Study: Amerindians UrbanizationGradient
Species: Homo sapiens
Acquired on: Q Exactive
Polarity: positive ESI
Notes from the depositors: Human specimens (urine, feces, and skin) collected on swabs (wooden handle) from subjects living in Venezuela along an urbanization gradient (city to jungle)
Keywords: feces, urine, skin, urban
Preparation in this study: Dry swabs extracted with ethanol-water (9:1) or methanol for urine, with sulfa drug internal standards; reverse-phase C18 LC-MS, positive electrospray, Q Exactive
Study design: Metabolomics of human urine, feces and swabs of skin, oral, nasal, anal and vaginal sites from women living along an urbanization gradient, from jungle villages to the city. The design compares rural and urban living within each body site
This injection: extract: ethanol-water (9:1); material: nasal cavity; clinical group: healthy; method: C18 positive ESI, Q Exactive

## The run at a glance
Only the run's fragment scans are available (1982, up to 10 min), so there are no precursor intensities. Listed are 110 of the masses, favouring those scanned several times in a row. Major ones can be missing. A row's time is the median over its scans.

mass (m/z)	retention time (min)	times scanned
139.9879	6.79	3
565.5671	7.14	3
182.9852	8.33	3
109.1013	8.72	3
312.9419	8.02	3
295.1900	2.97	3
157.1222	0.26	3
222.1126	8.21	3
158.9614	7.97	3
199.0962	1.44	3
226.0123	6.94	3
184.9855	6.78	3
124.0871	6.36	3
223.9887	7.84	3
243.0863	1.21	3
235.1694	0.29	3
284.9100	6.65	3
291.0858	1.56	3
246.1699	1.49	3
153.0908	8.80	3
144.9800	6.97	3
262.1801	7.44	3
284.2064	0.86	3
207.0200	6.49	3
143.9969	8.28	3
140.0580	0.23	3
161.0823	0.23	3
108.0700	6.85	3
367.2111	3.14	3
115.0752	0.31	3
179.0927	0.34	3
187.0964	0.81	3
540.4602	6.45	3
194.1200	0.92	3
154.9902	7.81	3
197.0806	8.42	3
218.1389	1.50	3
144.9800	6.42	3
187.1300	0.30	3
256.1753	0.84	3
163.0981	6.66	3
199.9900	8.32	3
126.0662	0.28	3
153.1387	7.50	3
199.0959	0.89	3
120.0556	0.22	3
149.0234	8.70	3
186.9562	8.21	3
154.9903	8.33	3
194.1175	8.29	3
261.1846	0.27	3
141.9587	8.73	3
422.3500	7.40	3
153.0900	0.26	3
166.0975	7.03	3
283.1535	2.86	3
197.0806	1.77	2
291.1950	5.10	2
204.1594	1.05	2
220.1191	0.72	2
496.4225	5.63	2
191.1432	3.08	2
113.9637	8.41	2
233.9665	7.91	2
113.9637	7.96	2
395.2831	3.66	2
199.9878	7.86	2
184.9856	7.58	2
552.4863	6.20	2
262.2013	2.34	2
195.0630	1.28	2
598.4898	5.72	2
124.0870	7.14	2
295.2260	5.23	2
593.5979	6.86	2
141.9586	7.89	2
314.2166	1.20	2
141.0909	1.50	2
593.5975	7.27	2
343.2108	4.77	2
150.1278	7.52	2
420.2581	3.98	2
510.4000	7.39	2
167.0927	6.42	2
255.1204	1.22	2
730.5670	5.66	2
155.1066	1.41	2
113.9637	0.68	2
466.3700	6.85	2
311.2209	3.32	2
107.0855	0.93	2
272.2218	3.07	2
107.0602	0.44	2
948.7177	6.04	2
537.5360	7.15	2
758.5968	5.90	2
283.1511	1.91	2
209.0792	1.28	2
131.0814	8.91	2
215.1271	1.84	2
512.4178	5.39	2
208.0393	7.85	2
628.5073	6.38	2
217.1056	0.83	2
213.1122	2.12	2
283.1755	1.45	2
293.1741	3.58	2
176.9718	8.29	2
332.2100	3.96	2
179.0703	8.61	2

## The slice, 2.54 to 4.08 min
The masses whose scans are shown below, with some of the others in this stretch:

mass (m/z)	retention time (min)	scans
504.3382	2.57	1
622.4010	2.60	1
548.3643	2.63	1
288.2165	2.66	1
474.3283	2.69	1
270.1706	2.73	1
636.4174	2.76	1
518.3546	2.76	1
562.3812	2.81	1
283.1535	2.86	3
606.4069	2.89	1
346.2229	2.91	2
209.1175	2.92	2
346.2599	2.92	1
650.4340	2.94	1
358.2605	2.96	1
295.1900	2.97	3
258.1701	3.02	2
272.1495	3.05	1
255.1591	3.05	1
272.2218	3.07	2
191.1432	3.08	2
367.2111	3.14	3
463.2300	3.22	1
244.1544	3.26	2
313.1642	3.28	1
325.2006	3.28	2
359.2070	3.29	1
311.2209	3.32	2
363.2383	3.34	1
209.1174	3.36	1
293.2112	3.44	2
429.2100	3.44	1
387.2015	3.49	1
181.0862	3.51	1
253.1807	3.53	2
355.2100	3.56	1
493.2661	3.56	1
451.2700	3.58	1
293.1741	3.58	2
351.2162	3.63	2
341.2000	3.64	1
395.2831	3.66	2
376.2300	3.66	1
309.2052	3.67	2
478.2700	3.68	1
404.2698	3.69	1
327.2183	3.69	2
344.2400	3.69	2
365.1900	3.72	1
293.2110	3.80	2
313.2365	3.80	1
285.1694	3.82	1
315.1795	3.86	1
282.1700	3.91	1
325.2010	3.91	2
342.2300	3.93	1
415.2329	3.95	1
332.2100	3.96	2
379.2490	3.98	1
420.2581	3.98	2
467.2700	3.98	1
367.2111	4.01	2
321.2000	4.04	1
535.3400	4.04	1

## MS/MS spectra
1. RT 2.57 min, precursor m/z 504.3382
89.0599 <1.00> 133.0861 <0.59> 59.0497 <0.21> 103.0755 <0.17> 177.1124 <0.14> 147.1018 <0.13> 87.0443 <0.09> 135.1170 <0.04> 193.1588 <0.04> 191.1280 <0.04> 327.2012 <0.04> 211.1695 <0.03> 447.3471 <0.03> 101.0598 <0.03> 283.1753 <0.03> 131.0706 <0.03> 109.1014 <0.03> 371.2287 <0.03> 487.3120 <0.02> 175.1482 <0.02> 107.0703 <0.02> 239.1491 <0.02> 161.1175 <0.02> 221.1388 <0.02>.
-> C22H50NO11+; most likely C22H46O11 as [M+NH4]+. No structure assigned. Estimated probability 0.98.
Peaks: m/z 59.0497 C3H7O+; m/z 87.0443 C4H7O2+; m/z 89.0599 C4H9O2+; m/z 103.0755 C5H11O2+; m/z 133.0861 C6H13O3+; m/z 135.1170 C10H15+; m/z 147.1018 C7H15O3+; m/z 177.1124 C8H17O4+
Chance of each structure for C22H46O11 [M+NH4]+: CC(O)COC(C)COCCOCCOCCOCCOCCOCCOCCOCCO (in silico), p=0.08; COCCOCCOCCOCCOCCOCCOCCOCCOCCOCCOC, p=0.08; COCCOCCOCCOCCOCCOCCOCCOCCOCCOCCCO, p=0.03; none of these, p=0.81

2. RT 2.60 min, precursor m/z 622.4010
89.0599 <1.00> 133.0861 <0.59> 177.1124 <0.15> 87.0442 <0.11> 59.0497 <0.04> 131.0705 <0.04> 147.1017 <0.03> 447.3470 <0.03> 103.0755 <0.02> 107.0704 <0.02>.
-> C27H60NO14+; most likely C27H56O14 as [M+NH4]+. No structure assigned. Estimated probability 0.95.
Peaks: m/z 87.0442 C4H7O2+; m/z 89.0599 C4H9O2+; m/z 133.0861 C6H13O3+; m/z 177.1124 C8H17O4+

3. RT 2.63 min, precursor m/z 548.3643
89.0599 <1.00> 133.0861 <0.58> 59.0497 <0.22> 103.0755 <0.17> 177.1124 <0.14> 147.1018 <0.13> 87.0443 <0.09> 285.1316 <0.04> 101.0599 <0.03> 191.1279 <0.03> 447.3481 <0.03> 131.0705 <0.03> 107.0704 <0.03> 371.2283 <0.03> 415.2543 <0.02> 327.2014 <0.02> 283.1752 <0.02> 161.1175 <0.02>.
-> C24H54NO12+; most likely C24H50O12 as [M+NH4]+. No structure assigned. Estimated probability 0.91. Class: Organooxygen compounds.
Peaks: m/z 59.0497 C3H7O+; m/z 87.0443 C4H7O2+; m/z 89.0599 C4H9O2+; m/z 103.0755 C5H11O2+; m/z 133.0861 C6H13O3+; m/z 147.1018 C7H15O3+; m/z 177.1124 C8H17O4+
Chance of each structure for C24H50O12 [M+NH4]+: CCOCCOCCOCCOCCOCCOCCOCCOCCOCCOCCOCCO (in silico), p=0.13; none of these, p=0.87

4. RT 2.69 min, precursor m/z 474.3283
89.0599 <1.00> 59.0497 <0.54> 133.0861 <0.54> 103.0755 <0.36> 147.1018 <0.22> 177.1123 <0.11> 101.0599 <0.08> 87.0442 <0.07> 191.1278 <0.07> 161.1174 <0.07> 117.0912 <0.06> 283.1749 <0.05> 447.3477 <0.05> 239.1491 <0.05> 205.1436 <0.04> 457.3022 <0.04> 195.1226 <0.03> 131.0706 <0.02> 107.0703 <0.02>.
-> C21H48NO10+; most likely C21H44O10 as [M+NH4]+. No structure assigned. Estimated probability 0.98.
Peaks: m/z 59.0497 C3H7O+; m/z 87.0442 C4H7O2+; m/z 89.0599 C4H9O2+; m/z 101.0599 C5H9O2+; m/z 103.0755 C5H11O2+; m/z 117.0912 C6H13O2+; m/z 133.0861 C6H13O3+; m/z 147.1018 C7H15O3+; m/z 161.1174 C8H17O3+; m/z 177.1123 C8H17O4+; m/z 191.1278 C9H19O4+; m/z 205.1436 C10H21O4+; m/z 239.1491 C10H23O6+; m/z 283.1749 C12H27O7+; m/z 457.3022 C21H45O10+ (NH3 lost)
Chance of each structure for C21H44O10 [M+NH4]+: CCOCCOCCOCCOCCOCCOCCOCCOCCOCCOC, p=0.12; none of these, p=0.88

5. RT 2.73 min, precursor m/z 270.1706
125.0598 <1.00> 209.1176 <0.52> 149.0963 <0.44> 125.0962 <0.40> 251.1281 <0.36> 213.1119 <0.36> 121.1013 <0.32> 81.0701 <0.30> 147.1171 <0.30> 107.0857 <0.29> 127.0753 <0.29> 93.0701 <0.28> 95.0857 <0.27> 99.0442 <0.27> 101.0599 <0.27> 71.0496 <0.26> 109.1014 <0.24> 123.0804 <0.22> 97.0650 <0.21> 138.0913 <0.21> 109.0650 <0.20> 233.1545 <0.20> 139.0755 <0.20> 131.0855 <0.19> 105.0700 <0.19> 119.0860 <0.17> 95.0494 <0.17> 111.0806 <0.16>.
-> Composition C14H24NO4+; not identified further. Estimated probability 0.93.
Peaks: m/z 71.0496 C4H7O+; m/z 81.0701 C6H9+; m/z 93.0701 C7H9+; m/z 95.0494 C6H7O+; m/z 95.0857 C7H11+; m/z 97.0650 C6H9O+; m/z 99.0442 C5H7O2+; m/z 101.0599 C5H9O2+; m/z 105.0700 C8H9+; m/z 107.0857 C8H11+; m/z 109.0650 C7H9O+; m/z 109.1014 C8H13+; m/z 111.0806 C7H11O+; m/z 119.0860 C9H11+; m/z 125.0598 C7H9O2+; m/z 127.0753 C7H11O2+; m/z 131.0855 C10H11+; m/z 139.0755 C8H11O2+; m/z 147.1171 C11H15+; m/z 149.0963 C10H13O+; m/z 209.1176 C12H17O3+ (C2H7NO lost); m/z 213.1119 C11H17O4+ (C3H7N lost)

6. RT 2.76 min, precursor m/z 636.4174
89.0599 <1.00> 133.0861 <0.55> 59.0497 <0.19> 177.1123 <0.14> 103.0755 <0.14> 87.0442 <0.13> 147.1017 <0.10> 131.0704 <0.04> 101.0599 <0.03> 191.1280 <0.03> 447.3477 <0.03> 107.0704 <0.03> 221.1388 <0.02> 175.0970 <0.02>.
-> C28H62NO14+; most likely C28H58O14 as [M+NH4]+. No structure assigned. Estimated probability 0.92.
Peaks: m/z 59.0497 C3H7O+; m/z 87.0442 C4H7O2+; m/z 89.0599 C4H9O2+; m/z 103.0755 C5H11O2+; m/z 133.0861 C6H13O3+; m/z 147.1017 C7H15O3+; m/z 177.1123 C8H17O4+
Chance of each structure for C28H58O14 [M+NH4]+: CCOCCOCCOCCOCCOCCOCCOCCOCCOCCOCCOCCOCCOCCO, p=0.19; OCCOCCOCCOCCOCCOCCOCCCCOCCOCCOCCOCCOCCOCCO (in silico), p=0.13; none of these, p=0.68

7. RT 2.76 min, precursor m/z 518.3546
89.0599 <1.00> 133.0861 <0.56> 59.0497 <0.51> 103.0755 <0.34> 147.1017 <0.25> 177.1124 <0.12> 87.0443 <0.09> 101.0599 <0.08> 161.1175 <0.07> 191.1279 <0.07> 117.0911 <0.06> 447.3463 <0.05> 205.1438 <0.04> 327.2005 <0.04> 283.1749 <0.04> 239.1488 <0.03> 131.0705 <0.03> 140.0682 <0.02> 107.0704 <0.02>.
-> C23H52NO11+; most likely C23H48O11 as [M+NH4]+. No structure assigned. Estimated probability 0.95.
Peaks: m/z 59.0497 C3H7O+; m/z 87.0443 C4H7O2+; m/z 89.0599 C4H9O2+; m/z 101.0599 C5H9O2+; m/z 103.0755 C5H11O2+; m/z 117.0911 C6H13O2+; m/z 133.0861 C6H13O3+; m/z 147.1017 C7H15O3+; m/z 161.1175 C8H17O3+; m/z 177.1124 C8H17O4+; m/z 191.1279 C9H19O4+; m/z 205.1438 C10H21O4+
Chance of each structure for C23H48O11 [M+NH4]+: CC(CO)OCC(C)OCC(C)OCCOCCOCCOCCOCCOCCOCCO (in silico), p=0.16; none of these, p=0.84

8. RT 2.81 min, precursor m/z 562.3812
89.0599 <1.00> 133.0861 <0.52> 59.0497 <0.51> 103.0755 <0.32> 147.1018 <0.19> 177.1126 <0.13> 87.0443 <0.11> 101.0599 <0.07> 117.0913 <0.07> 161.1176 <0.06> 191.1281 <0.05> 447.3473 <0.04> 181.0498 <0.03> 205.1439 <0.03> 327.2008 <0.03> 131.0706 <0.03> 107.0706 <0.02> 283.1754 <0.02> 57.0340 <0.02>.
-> C25H56NO12+; most likely C25H52O12 as [M+NH4]+. No structure assigned. Estimated probability 0.97.
Peaks: m/z 59.0497 C3H7O+; m/z 87.0443 C4H7O2+; m/z 89.0599 C4H9O2+; m/z 101.0599 C5H9O2+; m/z 103.0755 C5H11O2+; m/z 117.0913 C6H13O2+; m/z 133.0861 C6H13O3+; m/z 147.1018 C7H15O3+; m/z 161.1176 C8H17O3+; m/z 177.1126 C8H17O4+; m/z 191.1281 C9H19O4+
Chance of each structure for C25H52O12 [M+NH4]+: CC(C)OCCOCCOCCOCCOCCOCCOCCOCCOCCOCCOCCO, p=0.06; CCOCCOCCOCCOCCOCCOCCOCCOCCOCCOCCOCCOC, p=0.05; CC(COCCOCCOCCOCCOCCO)OCC(C)OCC(C)OCCOCCOCCO (in silico), p=0.04; none of these, p=0.85

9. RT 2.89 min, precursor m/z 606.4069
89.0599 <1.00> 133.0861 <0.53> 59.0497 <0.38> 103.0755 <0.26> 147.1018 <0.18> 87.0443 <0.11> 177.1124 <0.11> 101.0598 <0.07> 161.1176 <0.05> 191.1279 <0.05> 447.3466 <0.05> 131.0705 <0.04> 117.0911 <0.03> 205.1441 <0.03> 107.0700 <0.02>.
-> C27H60NO13+; most likely C27H56O13 as [M+NH4]+. No structure assigned. Estimated probability 0.97.
Peaks: m/z 59.0497 C3H7O+; m/z 87.0443 C4H7O2+; m/z 89.0599 C4H9O2+; m/z 101.0598 C5H9O2+; m/z 103.0755 C5H11O2+; m/z 133.0861 C6H13O3+; m/z 147.1018 C7H15O3+; m/z 161.1176 C8H17O3+; m/z 177.1124 C8H17O4+; m/z 191.1279 C9H19O4+

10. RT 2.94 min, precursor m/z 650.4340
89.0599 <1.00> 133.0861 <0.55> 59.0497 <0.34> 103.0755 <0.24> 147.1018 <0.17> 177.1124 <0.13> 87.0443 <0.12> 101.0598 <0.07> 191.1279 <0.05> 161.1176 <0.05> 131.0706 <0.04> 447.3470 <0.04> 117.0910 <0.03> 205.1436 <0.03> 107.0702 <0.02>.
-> C29H64NO14+; most likely C29H60O14 as [M+NH4]+. No structure assigned. Estimated probability 0.91. Class: Organooxygen compounds.
Peaks: m/z 59.0497 C3H7O+; m/z 87.0443 C4H7O2+; m/z 89.0599 C4H9O2+; m/z 101.0598 C5H9O2+; m/z 103.0755 C5H11O2+; m/z 131.0706 C6H11O3+; m/z 133.0861 C6H13O3+; m/z 147.1018 C7H15O3+; m/z 161.1176 C8H17O3+; m/z 177.1124 C8H17O4+; m/z 191.1279 C9H19O4+

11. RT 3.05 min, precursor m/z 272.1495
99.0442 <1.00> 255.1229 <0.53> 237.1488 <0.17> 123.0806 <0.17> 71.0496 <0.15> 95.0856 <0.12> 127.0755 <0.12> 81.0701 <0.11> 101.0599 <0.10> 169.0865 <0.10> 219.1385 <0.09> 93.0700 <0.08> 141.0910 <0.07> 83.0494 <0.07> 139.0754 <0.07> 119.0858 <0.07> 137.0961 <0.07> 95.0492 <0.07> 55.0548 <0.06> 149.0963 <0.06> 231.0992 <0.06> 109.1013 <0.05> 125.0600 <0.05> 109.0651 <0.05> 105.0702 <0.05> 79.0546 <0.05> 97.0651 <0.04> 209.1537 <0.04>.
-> Best ion formula, uncertain: C13H22NO5+. Estimated probability 0.63.
Peaks: m/z 55.0548 C4H7+; m/z 71.0496 C4H7O+; m/z 79.0546 C6H7+; m/z 81.0701 C6H9+; m/z 83.0494 C5H7O+; m/z 93.0700 C7H9+; m/z 95.0492 C6H7O+; m/z 95.0856 C7H11+; m/z 97.0651 C6H9O+; m/z 99.0442 C5H7O2+; m/z 101.0599 C5H9O2+; m/z 105.0702 C8H9+; m/z 109.0651 C7H9O+; m/z 109.1013 C8H13+; m/z 119.0858 C9H11+; m/z 125.0600 C7H9O2+; m/z 127.0755 C7H11O2+; m/z 137.0961 C9H13O+; m/z 139.0754 C8H11O2+; m/z 141.0910 C8H13O2+; m/z 149.0963 C10H13O+; m/z 169.0865 C9H13O3+; m/z 255.1229 C13H19O5+ (NH3 lost)

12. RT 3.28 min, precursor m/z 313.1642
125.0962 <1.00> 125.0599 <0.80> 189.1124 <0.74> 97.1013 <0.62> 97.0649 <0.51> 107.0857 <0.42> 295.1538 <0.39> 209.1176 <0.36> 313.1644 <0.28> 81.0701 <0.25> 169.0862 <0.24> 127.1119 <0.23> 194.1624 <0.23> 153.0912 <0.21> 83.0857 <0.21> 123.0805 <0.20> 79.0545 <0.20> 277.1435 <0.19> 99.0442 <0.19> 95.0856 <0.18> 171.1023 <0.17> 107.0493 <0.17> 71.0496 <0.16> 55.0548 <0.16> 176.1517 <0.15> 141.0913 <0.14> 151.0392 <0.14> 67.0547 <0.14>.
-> Best ion formula, uncertain: C16H25O6+. Possibly formed in the source. Estimated probability 0.56.
Peaks: m/z 55.0548 C4H7+; m/z 67.0547 C5H7+; m/z 71.0496 C4H7O+; m/z 79.0545 C6H7+; m/z 81.0701 C6H9+; m/z 83.0857 C6H11+; m/z 95.0856 C7H11+; m/z 97.0649 C6H9O+; m/z 97.1013 C7H13+; m/z 99.0442 C5H7O2+; m/z 107.0493 C7H7O+; m/z 107.0857 C8H11+; m/z 125.0599 C7H9O2+; m/z 127.1119 C8H15O+; m/z 141.0913 C8H13O2+; m/z 151.0392 C8H7O3+; m/z 153.0912 C9H13O2+; m/z 169.0862 C9H13O3+; m/z 171.1023 C9H15O3+; m/z 189.1124 C9H17O4+; m/z 209.1176 C12H17O3+; m/z 277.1435 C16H21O4+ (2 H2O lost); m/z 295.1538 C16H23O5+ (H2O lost); m/z 313.1644 C16H25O6+ (precursor)

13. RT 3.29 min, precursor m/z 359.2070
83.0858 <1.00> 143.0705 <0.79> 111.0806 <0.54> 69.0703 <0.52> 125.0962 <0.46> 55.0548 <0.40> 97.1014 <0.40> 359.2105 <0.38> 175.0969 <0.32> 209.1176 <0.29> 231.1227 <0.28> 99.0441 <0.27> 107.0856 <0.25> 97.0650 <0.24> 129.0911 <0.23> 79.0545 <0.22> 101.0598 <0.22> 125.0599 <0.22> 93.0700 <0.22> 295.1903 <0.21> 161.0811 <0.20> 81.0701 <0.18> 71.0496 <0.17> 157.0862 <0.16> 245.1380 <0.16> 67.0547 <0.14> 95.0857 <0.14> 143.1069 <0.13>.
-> Best ion formula, uncertain: C18H31O7+. Estimated probability 0.57.
Peaks: m/z 55.0548 C4H7+; m/z 67.0547 C5H7+; m/z 69.0703 C5H9+; m/z 71.0496 C4H7O+; m/z 79.0545 C6H7+; m/z 81.0701 C6H9+; m/z 83.0858 C6H11+; m/z 93.0700 C7H9+; m/z 95.0857 C7H11+; m/z 97.0650 C6H9O+; m/z 97.1014 C7H13+; m/z 99.0441 C5H7O2+; m/z 101.0598 C5H9O2+; m/z 107.0856 C8H11+; m/z 111.0806 C7H11O+; m/z 125.0599 C7H9O2+; m/z 129.0911 C7H13O2+; m/z 143.0705 C7H11O3+; m/z 143.1069 C8H15O2+; m/z 157.0862 C8H13O3+; m/z 161.0811 C7H13O4+; m/z 175.0969 C8H15O4+; m/z 209.1176 C12H17O3+; m/z 231.1227 C11H19O5+; m/z 245.1380 C12H21O5+; m/z 295.1903 C17H27O4+ (CH2O2 + H2O lost); m/z 359.2105 C18H31O7+ (precursor)

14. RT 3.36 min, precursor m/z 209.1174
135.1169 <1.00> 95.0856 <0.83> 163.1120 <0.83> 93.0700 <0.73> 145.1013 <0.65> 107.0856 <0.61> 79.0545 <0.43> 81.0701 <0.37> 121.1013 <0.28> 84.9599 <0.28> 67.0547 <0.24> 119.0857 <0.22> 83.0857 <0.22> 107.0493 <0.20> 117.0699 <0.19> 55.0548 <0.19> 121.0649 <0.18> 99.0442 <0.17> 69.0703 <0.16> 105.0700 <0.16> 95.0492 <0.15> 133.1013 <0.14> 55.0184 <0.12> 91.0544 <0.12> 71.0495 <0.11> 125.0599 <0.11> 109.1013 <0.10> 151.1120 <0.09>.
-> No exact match. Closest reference: Dihydroactinidiolide, CC1(C)CCCC2(C)OC(=O)C=C12 ([M+H]+ 181.1223), shifted by +27.9949 (+CO). Formula C12H16O3, [M+H]+. The scaffold is a hypothesis.
Peaks: m/z 55.0184 C3H3O+; m/z 55.0548 C4H7+; m/z 67.0547 C5H7+; m/z 69.0703 C5H9+; m/z 71.0495 C4H7O+; m/z 79.0545 C6H7+; m/z 81.0701 C6H9+; m/z 91.0544 C7H7+; m/z 93.0700 C7H9+; m/z 95.0492 C6H7O+; m/z 95.0856 C7H11+; m/z 105.0700 C8H9+; m/z 107.0493 C7H7O+; m/z 107.0856 C8H11+; m/z 109.1013 C8H13+; m/z 117.0699 C9H9+ (C3H8O3 lost); m/z 119.0857 C9H11+ (C3H6O3 lost); m/z 121.0649 C8H9O+ (C4H8O2 lost); m/z 125.0599 C7H9O2+ (C5H8O lost); m/z 135.1169 C10H15+ (C2H2O3 lost); m/z 145.1013 C11H13+ (CH2O2 + H2O lost); m/z 163.1120 C11H15O+ (CH2O2 lost)

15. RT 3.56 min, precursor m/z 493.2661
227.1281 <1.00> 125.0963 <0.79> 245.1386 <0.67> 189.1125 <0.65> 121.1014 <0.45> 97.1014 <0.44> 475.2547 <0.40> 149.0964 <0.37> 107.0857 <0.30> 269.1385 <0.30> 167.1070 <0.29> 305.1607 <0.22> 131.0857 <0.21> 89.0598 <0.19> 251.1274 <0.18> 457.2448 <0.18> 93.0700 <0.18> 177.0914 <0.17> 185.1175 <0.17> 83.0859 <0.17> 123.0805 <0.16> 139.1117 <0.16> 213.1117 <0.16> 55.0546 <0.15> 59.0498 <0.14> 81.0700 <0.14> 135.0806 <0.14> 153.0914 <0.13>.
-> C23H41O11+; most likely C23H40O11 as [M+H]+. No structure assigned. Estimated probability 0.92.
Peaks: m/z 55.0546 C4H7+; m/z 59.0498 C3H7O+; m/z 81.0700 C6H9+; m/z 83.0859 C6H11+; m/z 89.0598 C4H9O2+; m/z 93.0700 C7H9+; m/z 97.1014 C7H13+; m/z 107.0857 C8H11+; m/z 131.0857 C10H11+; m/z 135.0806 C9H11O+; m/z 139.1117 C9H15O+; m/z 149.0964 C10H13O+; m/z 153.0914 C9H13O2+; m/z 167.1070 C10H15O2+; m/z 177.0914 C11H13O2+; m/z 185.1175 C10H17O3+; m/z 189.1125 C9H17O4+; m/z 213.1117 C11H17O4+; m/z 227.1281 C12H19O4+; m/z 245.1386 C12H21O5+; m/z 251.1274 C14H19O4+; m/z 269.1385 C14H21O5+; m/z 305.1607 C14H25O7+; m/z 457.2448 C23H37O9+ (2 H2O lost); m/z 475.2547 C23H39O10+ (H2O lost)

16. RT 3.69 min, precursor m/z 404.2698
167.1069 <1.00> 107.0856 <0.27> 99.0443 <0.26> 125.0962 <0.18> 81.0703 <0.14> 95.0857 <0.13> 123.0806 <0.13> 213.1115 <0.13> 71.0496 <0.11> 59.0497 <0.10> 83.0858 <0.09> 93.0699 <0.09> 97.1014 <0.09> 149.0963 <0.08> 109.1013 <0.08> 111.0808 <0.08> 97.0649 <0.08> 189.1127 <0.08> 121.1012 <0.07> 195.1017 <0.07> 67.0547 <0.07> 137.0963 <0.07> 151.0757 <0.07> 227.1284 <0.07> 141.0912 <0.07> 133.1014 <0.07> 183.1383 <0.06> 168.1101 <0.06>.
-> Small ions: 149.0963 C10H13O+, 141.0912 C8H13O2+, 137.0963 C9H13O+, 133.1014 C10H13+, 111.0808 C7H11O+, 109.1013 C8H13+, 107.0856 C8H11+, 99.0443 C5H7O2+, 97.1014 C7H13+, 97.0649 C6H9O+, 95.0857 C7H11+, 93.0699 C7H9+, 83.0858 C6H11+, 81.0703 C6H9+, 71.0496 C4H7O+, 67.0547 C5H7+, 59.0497 C3H7O+.

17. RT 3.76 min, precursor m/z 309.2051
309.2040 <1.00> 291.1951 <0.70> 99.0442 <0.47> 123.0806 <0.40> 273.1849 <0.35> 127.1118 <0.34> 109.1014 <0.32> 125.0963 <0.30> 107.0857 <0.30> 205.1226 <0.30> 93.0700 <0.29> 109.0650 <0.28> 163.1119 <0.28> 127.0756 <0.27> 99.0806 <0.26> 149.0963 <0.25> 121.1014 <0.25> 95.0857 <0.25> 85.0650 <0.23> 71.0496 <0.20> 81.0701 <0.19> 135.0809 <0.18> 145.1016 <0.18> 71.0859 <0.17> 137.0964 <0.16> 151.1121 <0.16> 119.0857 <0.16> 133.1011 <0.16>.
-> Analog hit: FA 18:3;O2 | [M+H-H2O]+ | delta +15.9949 | +O. That gives C18H29O4+. Treat the relationship as a lead only.
Peaks: m/z 71.0496 C4H7O+; m/z 71.0859 C5H11+; m/z 81.0701 C6H9+; m/z 85.0650 C5H9O+; m/z 93.0700 C7H9+; m/z 95.0857 C7H11+; m/z 99.0442 C5H7O2+; m/z 99.0806 C6H11O+; m/z 107.0857 C8H11+; m/z 109.0650 C7H9O+; m/z 109.1014 C8H13+; m/z 119.0857 C9H11+; m/z 127.0756 C7H11O2+; m/z 133.1011 C10H13+; m/z 135.0809 C9H11O+; m/z 137.0964 C9H13O+; m/z 145.1016 C11H13+; m/z 149.0963 C10H13O+; m/z 151.1121 C10H15O+; m/z 163.1119 C11H15O+; m/z 205.1226 C13H17O2+; m/z 291.1951 C18H27O3+ (H2O lost); m/z 309.2040 C18H29O4+ (precursor)

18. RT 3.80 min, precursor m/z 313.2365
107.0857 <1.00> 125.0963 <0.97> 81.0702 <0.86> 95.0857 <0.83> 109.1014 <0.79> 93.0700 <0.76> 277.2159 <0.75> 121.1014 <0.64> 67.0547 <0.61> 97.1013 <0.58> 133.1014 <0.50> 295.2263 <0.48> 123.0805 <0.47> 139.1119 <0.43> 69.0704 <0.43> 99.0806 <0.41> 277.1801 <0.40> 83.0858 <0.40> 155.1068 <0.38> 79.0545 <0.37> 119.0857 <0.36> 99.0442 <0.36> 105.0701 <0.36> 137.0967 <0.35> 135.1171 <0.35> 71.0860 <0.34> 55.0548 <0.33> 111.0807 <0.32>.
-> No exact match. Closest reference: Sterebin A, CC(=O)C=CC1C(C)(O)C(O)C(O)C2C(C)(C)CCCC21C ([M+H]+ 311.2217), shifted by +2.0157 (+H2). Ion C18H33O4+, neutral C18H32O4. The scaffold is a hypothesis.
Peaks: m/z 55.0548 C4H7+; m/z 67.0547 C5H7+; m/z 69.0704 C5H9+; m/z 71.0860 C5H11+; m/z 79.0545 C6H7+; m/z 81.0702 C6H9+; m/z 83.0858 C6H11+; m/z 93.0700 C7H9+; m/z 95.0857 C7H11+; m/z 97.1013 C7H13+; m/z 99.0442 C5H7O2+; m/z 99.0806 C6H11O+; m/z 105.0701 C8H9+; m/z 107.0857 C8H11+; m/z 109.1014 C8H13+; m/z 111.0807 C7H11O+; m/z 119.0857 C9H11+; m/z 133.1014 C10H13+; m/z 135.1171 C10H15+; m/z 137.0967 C9H13O+

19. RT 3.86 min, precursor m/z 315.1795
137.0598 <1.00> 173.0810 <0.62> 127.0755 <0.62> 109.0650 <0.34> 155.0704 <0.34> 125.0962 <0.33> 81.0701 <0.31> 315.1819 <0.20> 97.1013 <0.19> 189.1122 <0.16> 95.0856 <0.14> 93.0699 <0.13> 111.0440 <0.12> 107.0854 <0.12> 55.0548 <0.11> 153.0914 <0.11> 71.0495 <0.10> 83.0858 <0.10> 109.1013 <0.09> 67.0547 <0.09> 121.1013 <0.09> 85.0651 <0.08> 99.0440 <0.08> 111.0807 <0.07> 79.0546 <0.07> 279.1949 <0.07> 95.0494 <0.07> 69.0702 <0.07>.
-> Composition C16H27O6+; not identified further. Estimated probability 0.93.
Peaks: m/z 55.0548 C4H7+; m/z 67.0547 C5H7+; m/z 69.0702 C5H9+; m/z 71.0495 C4H7O+; m/z 79.0546 C6H7+; m/z 81.0701 C6H9+; m/z 83.0858 C6H11+; m/z 85.0651 C5H9O+; m/z 93.0699 C7H9+; m/z 95.0494 C6H7O+; m/z 95.0856 C7H11+; m/z 97.1013 C7H13+; m/z 99.0440 C5H7O2+; m/z 107.0854 C8H11+; m/z 109.0650 C7H9O+; m/z 109.1013 C8H13+; m/z 111.0440 C6H7O2+; m/z 111.0807 C7H11O+; m/z 127.0755 C7H11O2+; m/z 137.0598 C8H9O2+; m/z 153.0914 C9H13O2+; m/z 155.0704 C8H11O3+; m/z 173.0810 C8H13O4+; m/z 189.1122 C9H17O4+; m/z 315.1819 C16H27O6+ (precursor)

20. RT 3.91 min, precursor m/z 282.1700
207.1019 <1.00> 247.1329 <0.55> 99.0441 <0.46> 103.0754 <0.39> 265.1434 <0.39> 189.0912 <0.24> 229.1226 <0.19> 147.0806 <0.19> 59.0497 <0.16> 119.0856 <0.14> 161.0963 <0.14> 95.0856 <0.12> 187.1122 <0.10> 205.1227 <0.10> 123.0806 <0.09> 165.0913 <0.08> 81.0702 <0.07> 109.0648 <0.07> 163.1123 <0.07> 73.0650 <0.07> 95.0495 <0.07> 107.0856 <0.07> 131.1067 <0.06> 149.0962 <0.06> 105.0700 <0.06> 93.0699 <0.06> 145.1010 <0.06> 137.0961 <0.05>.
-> C15H24NO4+; most likely C15H20O4 as [M+NH4]+. No structure assigned. Estimated probability 0.99.
Peaks: m/z 59.0497 C3H7O+; m/z 73.0650 C4H9O+; m/z 81.0702 C6H9+; m/z 93.0699 C7H9+; m/z 95.0495 C6H7O+; m/z 95.0856 C7H11+; m/z 99.0441 C5H7O2+; m/z 103.0754 C5H11O2+; m/z 105.0700 C8H9+; m/z 107.0856 C8H11+; m/z 109.0648 C7H9O+; m/z 119.0856 C9H11+; m/z 131.1067 C7H15O2+; m/z 137.0961 C9H13O+; m/z 145.1010 C11H13+; m/z 147.0806 C10H11O+; m/z 149.0962 C10H13O+; m/z 161.0963 C11H13O+; m/z 163.1123 C11H15O+; m/z 165.0913 C10H13O2+; m/z 187.1122 C13H15O+; m/z 189.0912 C12H13O2+; m/z 205.1227 C13H17O2+ (C2H7NO2 lost); m/z 207.1019 C12H15O3+ (C3H9NO lost); m/z 229.1226 C15H17O2+ (2 H2O + NH3 lost); m/z 247.1329 C15H19O3+ (H2O + NH3 lost); m/z 265.1434 C15H21O4+ (NH3 lost)

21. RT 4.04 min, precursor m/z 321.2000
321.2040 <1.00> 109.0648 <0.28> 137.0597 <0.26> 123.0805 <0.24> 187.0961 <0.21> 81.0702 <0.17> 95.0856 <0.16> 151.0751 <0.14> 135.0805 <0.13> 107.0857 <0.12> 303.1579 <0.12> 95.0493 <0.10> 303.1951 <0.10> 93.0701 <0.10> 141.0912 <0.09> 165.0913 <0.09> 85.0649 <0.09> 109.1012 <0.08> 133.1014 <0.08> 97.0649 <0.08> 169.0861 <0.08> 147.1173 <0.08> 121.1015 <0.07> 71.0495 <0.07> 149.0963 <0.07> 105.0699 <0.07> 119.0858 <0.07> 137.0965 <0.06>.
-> Small ions: 149.0963 C10H13O+, 147.1173 C11H15+, 137.0965 C9H13O+, 135.0805 C9H11O+, 133.1014 C10H13+, 119.0858 C9H11+, 109.1012 C8H13+, 109.0648 C7H9O+, 107.0857 C8H11+, 105.0699 C8H9+, 97.0649 C6H9O+, 95.0856 C7H11+, 95.0493 C6H7O+, 93.0701 C7H9+, 85.0649 C5H9O+, 81.0702 C6H9+, 71.0495 C4H7O+.

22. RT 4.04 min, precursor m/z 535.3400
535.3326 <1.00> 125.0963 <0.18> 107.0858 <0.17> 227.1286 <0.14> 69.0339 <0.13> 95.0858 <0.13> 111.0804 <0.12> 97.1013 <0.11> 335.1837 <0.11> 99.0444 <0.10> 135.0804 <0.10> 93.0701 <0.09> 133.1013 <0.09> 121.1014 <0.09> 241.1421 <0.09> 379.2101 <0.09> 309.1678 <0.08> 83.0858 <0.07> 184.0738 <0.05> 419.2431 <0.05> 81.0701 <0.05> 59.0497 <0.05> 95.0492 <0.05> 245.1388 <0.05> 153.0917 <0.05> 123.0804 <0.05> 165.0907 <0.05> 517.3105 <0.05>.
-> Small ions: 153.0917 C9H13O2+, 133.1013 C10H13+, 107.0858 C8H11+, 99.0444 C5H7O2+, 97.1013 C7H13+, 95.0858 C7H11+, 95.0492 C6H7O+, 93.0701 C7H9+, 83.0858 C6H11+, 81.0701 C6H9+, 69.0339 C4H5O+, 59.0497 C3H7O+.

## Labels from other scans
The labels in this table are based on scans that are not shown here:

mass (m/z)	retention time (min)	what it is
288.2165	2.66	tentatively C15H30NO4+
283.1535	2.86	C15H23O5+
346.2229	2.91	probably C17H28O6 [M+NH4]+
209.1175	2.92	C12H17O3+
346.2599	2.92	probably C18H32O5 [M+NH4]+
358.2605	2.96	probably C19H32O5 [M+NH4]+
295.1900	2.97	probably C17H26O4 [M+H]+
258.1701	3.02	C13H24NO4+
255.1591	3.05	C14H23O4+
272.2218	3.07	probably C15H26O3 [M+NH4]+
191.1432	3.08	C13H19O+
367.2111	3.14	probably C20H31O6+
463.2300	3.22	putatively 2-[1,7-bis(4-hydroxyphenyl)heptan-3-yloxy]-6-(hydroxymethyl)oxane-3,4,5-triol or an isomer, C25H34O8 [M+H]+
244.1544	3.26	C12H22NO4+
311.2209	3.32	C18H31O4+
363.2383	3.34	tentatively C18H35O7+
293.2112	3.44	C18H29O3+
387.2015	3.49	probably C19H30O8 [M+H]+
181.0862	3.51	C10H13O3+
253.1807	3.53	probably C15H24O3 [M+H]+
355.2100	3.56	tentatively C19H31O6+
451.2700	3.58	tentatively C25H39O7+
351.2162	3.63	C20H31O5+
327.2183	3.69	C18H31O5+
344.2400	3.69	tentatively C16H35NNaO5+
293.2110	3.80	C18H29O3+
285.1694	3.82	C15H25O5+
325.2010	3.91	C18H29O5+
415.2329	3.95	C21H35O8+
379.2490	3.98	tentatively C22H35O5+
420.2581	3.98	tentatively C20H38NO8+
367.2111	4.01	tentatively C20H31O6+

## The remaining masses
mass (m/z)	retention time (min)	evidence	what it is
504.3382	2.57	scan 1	probably C22H46O11 [M+NH4]+, in a PEG-type series, so probably a contaminant
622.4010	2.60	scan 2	probably C27H56O14 [M+NH4]+, in a PEG-type series, so probably a contaminant
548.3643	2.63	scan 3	probably C24H50O12 [M+NH4]+, in a PEG-type series, so probably a contaminant
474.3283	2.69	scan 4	probably C21H44O10 [M+NH4]+, in a PEG-type series, so probably a contaminant
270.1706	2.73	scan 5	C14H24NO4+
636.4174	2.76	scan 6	probably C28H58O14 [M+NH4]+, in a PEG-type series, so probably a contaminant
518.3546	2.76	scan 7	probably C23H48O11 [M+NH4]+, in a PEG-type series, so probably a contaminant
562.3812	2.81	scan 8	probably C25H52O12 [M+NH4]+, in a PEG-type series, so probably a contaminant
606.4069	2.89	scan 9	probably C27H56O13 [M+NH4]+, in a PEG-type series, so probably a contaminant
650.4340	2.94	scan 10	probably C29H60O14 [M+NH4]+, in a PEG-type series, so probably a contaminant
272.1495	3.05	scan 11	tentatively C13H22NO5+
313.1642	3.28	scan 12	tentatively C16H25O6+
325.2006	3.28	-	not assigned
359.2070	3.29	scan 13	tentatively C18H31O7+
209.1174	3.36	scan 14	probably C12H16O3 [M+H]+
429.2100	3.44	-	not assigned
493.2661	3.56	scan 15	probably C23H40O11 [M+H]+
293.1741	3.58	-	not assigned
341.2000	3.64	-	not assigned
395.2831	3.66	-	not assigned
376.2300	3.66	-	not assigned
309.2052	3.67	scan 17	C18H29O4+
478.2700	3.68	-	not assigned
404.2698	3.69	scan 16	not assigned
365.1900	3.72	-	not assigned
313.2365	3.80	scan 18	probably C18H32O4 [M+H]+
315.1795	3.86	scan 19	C16H27O6+
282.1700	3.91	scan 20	probably C15H20O4 [M+NH4]+
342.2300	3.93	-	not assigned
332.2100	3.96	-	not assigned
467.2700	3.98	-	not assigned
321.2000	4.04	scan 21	not assigned
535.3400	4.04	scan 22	not assigned